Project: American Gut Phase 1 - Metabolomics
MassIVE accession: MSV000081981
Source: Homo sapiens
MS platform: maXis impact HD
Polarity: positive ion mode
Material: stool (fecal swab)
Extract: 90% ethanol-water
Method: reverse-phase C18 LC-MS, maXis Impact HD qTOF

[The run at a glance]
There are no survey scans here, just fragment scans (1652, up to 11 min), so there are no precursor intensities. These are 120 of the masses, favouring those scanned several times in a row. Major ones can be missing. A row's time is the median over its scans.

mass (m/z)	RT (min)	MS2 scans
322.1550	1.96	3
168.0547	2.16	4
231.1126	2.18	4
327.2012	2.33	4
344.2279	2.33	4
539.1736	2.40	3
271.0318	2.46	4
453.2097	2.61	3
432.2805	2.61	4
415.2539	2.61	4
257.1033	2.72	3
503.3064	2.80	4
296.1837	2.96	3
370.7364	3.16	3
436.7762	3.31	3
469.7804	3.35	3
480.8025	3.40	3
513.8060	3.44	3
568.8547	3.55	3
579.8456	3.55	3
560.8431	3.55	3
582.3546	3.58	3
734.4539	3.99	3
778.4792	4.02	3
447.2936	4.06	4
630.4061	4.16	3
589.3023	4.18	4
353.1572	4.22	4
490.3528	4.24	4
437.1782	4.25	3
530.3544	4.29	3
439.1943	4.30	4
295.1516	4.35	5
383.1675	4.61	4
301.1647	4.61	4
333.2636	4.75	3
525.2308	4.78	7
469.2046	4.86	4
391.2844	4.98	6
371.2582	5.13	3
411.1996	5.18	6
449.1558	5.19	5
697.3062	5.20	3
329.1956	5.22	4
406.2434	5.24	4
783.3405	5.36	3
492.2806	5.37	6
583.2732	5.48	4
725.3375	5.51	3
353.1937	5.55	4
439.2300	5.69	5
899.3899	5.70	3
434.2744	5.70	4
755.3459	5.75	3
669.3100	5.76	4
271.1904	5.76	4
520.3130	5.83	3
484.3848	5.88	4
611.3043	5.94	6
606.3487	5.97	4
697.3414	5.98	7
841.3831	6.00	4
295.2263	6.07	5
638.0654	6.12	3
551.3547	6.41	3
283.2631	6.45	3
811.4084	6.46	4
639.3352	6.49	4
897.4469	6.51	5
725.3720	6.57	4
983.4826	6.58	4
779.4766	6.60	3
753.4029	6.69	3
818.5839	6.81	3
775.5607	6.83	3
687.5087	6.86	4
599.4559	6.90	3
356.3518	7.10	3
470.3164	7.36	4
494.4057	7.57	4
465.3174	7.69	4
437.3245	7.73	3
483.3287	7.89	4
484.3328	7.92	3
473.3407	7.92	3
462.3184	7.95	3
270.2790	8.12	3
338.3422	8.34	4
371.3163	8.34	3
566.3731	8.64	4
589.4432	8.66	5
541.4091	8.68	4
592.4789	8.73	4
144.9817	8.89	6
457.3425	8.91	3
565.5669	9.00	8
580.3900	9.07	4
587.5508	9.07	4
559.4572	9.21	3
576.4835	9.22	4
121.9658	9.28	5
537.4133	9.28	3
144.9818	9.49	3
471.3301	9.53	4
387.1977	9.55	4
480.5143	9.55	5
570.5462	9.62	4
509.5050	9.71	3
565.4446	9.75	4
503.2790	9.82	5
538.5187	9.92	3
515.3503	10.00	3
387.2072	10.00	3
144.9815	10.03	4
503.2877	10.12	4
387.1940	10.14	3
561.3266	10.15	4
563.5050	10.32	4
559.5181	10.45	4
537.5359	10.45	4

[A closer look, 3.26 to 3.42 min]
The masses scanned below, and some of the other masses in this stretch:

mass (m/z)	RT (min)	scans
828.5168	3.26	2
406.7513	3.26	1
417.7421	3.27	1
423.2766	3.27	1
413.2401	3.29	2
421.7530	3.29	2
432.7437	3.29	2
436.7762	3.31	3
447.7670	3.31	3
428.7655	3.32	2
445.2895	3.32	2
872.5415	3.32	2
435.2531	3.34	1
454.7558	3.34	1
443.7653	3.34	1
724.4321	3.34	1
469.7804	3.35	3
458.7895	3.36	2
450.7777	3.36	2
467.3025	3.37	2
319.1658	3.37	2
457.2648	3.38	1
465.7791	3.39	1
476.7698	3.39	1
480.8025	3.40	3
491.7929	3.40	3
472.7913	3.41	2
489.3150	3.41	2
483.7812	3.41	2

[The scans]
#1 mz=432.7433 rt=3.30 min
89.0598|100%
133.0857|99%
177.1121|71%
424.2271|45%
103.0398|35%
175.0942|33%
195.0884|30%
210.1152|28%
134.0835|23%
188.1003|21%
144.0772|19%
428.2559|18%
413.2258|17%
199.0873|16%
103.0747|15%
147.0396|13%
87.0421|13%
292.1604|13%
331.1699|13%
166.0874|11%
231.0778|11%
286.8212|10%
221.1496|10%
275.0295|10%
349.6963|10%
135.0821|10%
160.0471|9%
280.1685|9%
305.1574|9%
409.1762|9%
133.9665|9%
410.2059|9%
Low-mass fragments fit 103.0398 C4H7O3+, 89.0598 C4H9O2+.

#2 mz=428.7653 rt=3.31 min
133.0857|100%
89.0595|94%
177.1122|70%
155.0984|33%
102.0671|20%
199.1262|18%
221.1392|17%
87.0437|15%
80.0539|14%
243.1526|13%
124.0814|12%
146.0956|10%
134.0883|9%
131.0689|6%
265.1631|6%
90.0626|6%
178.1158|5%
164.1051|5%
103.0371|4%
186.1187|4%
Low-mass fragments fit 146.0956 C10H12N+, 89.0595 C4H9O2+, 87.0437 C4H7O2+.

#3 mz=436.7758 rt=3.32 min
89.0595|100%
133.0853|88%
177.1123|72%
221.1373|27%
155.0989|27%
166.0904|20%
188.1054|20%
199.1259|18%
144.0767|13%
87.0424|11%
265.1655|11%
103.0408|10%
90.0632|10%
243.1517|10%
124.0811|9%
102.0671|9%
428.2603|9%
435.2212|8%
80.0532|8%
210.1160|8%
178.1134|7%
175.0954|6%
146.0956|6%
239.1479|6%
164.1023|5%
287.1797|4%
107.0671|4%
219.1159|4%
Low-mass fragments fit 146.0956 C10H12N+, 89.0595 C4H9O2+.

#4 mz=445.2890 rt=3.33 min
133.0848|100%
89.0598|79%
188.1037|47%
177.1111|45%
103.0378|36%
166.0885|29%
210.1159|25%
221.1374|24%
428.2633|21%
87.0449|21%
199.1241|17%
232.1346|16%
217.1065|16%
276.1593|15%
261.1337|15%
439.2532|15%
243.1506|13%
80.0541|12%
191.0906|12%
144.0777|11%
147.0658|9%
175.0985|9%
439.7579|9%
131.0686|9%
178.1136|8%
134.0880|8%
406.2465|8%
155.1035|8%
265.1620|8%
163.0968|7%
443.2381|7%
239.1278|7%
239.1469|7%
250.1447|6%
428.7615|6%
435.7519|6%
Neutral losses: NH3 to 428.2633. Low-mass fragments fit 103.0378 C4H7O3+, 89.0598 C4H9O2+.

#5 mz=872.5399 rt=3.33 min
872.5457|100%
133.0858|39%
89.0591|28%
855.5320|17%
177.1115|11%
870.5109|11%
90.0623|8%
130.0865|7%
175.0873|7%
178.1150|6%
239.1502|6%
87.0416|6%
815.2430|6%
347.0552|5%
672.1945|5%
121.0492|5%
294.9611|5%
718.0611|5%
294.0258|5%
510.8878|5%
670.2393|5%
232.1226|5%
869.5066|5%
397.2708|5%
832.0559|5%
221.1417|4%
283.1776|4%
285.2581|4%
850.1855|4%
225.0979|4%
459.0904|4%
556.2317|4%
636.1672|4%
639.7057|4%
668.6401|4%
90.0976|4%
[M+NH4]+ of C38H78O20, probably OCCOCCOCCOCCOCCOCCOCCOCCOCCOCCOCCOCCOCCOCCOCCOCCOCCOCCOCCO.

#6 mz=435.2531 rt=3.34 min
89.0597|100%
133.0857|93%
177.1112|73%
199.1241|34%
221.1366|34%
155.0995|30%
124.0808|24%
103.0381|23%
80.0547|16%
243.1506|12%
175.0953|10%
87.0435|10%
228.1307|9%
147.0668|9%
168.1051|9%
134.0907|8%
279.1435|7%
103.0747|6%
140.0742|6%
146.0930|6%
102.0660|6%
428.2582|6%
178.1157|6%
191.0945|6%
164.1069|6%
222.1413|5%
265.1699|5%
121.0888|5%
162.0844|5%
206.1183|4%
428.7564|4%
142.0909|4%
Low-mass fragments fit 164.1069 C10H14NO+, 103.0381 C4H7O3+, 89.0597 C4H9O2+, 87.0435 C4H7O2+.

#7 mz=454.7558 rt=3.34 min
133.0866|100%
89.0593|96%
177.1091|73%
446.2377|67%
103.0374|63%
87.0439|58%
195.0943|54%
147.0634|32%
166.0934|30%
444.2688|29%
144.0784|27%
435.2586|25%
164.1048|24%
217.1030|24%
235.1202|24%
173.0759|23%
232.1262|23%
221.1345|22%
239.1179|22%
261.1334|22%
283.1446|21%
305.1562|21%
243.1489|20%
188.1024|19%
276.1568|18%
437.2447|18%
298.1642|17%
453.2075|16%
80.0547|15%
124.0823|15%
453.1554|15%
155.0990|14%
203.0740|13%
Low-mass fragments fit 89.0593 C4H9O2+, 87.0439 C4H7O2+.

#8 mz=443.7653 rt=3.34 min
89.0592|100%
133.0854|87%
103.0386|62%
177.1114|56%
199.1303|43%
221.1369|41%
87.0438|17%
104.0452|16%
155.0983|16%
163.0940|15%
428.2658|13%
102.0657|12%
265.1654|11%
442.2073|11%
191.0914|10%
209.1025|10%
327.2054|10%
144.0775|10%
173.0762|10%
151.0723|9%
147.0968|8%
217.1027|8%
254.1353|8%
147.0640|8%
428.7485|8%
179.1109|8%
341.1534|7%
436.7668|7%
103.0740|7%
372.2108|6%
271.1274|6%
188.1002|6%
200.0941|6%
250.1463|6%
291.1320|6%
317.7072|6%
Low-mass fragments fit 103.0386 C4H7O3+, 102.0657 C3H8N3O+, 89.0592 C4H9O2+, 87.0438 C4H7O2+.

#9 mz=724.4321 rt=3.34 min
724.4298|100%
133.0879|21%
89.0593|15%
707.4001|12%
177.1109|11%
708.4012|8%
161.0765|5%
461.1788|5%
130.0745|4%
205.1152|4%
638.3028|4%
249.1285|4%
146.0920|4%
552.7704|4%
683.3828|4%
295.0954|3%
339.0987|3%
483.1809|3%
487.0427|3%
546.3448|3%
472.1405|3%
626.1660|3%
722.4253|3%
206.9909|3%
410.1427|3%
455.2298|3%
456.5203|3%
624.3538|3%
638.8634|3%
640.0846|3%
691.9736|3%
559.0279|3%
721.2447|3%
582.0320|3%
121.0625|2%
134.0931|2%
Ion formula probably C31H66NO17+. This scan alone may not settle the call.

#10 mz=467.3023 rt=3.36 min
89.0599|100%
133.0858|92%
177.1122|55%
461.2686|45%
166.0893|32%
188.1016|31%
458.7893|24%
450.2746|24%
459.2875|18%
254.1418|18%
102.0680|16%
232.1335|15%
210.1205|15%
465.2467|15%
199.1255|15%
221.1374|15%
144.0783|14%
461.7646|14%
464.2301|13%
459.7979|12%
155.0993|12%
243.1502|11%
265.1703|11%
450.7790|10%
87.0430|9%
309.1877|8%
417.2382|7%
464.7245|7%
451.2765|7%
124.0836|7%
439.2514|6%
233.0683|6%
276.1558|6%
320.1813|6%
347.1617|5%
Ion formula probably C26H43O7+. This scan alone may not settle the call.

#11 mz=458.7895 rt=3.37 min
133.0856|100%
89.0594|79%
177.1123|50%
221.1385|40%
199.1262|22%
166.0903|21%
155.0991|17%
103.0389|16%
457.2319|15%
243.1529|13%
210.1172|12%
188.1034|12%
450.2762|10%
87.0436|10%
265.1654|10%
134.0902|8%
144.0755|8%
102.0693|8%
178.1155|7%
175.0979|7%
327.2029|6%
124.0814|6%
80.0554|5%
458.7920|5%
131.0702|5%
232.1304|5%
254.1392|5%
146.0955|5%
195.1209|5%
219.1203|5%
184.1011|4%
Low-mass fragments fit 144.0755 C5H10N3O2+, 103.0389 C4H7O3+, 89.0594 C4H9O2+, 87.0436 C4H7O2+.

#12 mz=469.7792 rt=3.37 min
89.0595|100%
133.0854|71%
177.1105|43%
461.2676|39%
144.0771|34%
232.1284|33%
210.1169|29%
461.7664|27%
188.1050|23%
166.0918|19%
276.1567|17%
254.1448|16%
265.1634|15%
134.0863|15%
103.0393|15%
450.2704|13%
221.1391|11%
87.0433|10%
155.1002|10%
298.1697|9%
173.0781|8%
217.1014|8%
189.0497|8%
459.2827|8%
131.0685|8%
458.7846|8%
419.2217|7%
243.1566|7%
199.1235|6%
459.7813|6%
Low-mass fragments fit 103.0393 C4H7O3+, 89.0595 C4H9O2+, 87.0433 C4H7O2+.

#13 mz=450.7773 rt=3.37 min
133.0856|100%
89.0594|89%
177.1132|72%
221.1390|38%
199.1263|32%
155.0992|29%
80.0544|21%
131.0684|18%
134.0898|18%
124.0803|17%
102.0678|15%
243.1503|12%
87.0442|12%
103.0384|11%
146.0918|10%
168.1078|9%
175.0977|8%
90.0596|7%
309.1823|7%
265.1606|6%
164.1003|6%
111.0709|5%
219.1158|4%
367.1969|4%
Low-mass fragments fit 146.0918 C5H12N3O2+, 103.0384 C4H7O3+, 89.0594 C4H9O2+, 87.0442 C4H7O2+.

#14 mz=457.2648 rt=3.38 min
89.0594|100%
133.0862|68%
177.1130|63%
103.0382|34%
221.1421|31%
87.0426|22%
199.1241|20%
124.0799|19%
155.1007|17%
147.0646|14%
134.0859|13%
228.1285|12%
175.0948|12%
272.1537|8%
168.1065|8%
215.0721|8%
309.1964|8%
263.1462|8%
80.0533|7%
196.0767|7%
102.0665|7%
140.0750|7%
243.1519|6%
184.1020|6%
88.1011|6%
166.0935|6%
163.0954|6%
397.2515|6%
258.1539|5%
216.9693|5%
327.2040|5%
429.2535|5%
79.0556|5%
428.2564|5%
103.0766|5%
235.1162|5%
Composition C20H41O11+; not identified further. This scan alone may not settle the call. (p = 0.92).
Assigned peaks:
89.0594 C4H9O2+
103.0382 C4H7O3+
147.0646 C6H11O4+
163.0954 C7H15O4+
235.1162 C10H19O6+

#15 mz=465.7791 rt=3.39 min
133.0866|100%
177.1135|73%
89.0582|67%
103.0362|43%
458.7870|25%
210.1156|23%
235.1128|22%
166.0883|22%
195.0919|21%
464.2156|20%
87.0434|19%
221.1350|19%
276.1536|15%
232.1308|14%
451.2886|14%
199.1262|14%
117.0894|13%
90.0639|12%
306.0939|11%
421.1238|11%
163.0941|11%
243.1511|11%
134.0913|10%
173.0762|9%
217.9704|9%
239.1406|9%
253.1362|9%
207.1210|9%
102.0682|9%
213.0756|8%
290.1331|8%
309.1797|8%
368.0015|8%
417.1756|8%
Low-mass fragments fit 87.0434 C4H7O2+.

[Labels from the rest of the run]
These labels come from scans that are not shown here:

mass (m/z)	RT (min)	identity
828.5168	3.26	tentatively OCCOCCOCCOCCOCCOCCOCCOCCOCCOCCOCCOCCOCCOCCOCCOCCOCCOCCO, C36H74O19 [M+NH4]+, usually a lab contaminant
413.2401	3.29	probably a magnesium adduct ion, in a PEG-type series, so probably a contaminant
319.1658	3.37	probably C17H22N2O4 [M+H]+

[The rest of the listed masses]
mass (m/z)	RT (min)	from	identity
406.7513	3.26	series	likely a PEG-type polymer or detergent, one of a series 44.026 Da apart in neutral mass
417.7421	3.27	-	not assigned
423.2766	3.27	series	likely a PEG-type polymer or detergent, one of a series 44.026 Da apart in neutral mass
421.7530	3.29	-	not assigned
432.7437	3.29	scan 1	not assigned
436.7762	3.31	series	likely a PEG-type polymer or detergent, one of a series 44.026 Da apart in neutral mass
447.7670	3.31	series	likely a PEG-type polymer or detergent, one of a series 44.026 Da apart in neutral mass
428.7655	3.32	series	likely a PEG-type polymer or detergent, one of a series 44.026 Da apart in neutral mass
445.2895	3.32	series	likely a PEG-type polymer or detergent, one of a series 44.026 Da apart in neutral mass
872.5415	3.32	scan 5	likely OCCOCCOCCOCCOCCOCCOCCOCCOCCOCCOCCOCCOCCOCCOCCOCCOCCOCCOCCO, C38H78O20 [M+NH4]+, usually a lab contaminant
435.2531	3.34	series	likely a PEG-type polymer or detergent, one of a series 44.026 Da apart in neutral mass
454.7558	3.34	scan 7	not assigned
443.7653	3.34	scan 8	not assigned
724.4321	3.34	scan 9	tentatively C31H66NO17+
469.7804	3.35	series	likely a PEG-type polymer or detergent, one of a series 44.026 Da apart in neutral mass
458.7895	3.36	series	likely a PEG-type polymer or detergent, one of a series 44.026 Da apart in neutral mass
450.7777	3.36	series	likely a PEG-type polymer or detergent, one of a series 44.026 Da apart in neutral mass
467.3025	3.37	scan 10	tentatively C26H43O7+, in a PEG-type series, so probably a contaminant
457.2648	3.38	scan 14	probably C20H41O11+, in a PEG-type series, so probably a contaminant
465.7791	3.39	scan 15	not assigned
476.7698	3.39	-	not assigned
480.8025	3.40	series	likely a PEG-type polymer or detergent, one of a series 44.026 Da apart in neutral mass
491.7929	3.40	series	likely a PEG-type polymer or detergent, one of a series 44.026 Da apart in neutral mass
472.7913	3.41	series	likely a PEG-type polymer or detergent, one of a series 44.026 Da apart in neutral mass
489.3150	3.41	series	likely a PEG-type polymer or detergent, one of a series 44.026 Da apart in neutral mass
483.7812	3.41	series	likely a PEG-type polymer or detergent, one of a series 44.026 Da apart in neutral mass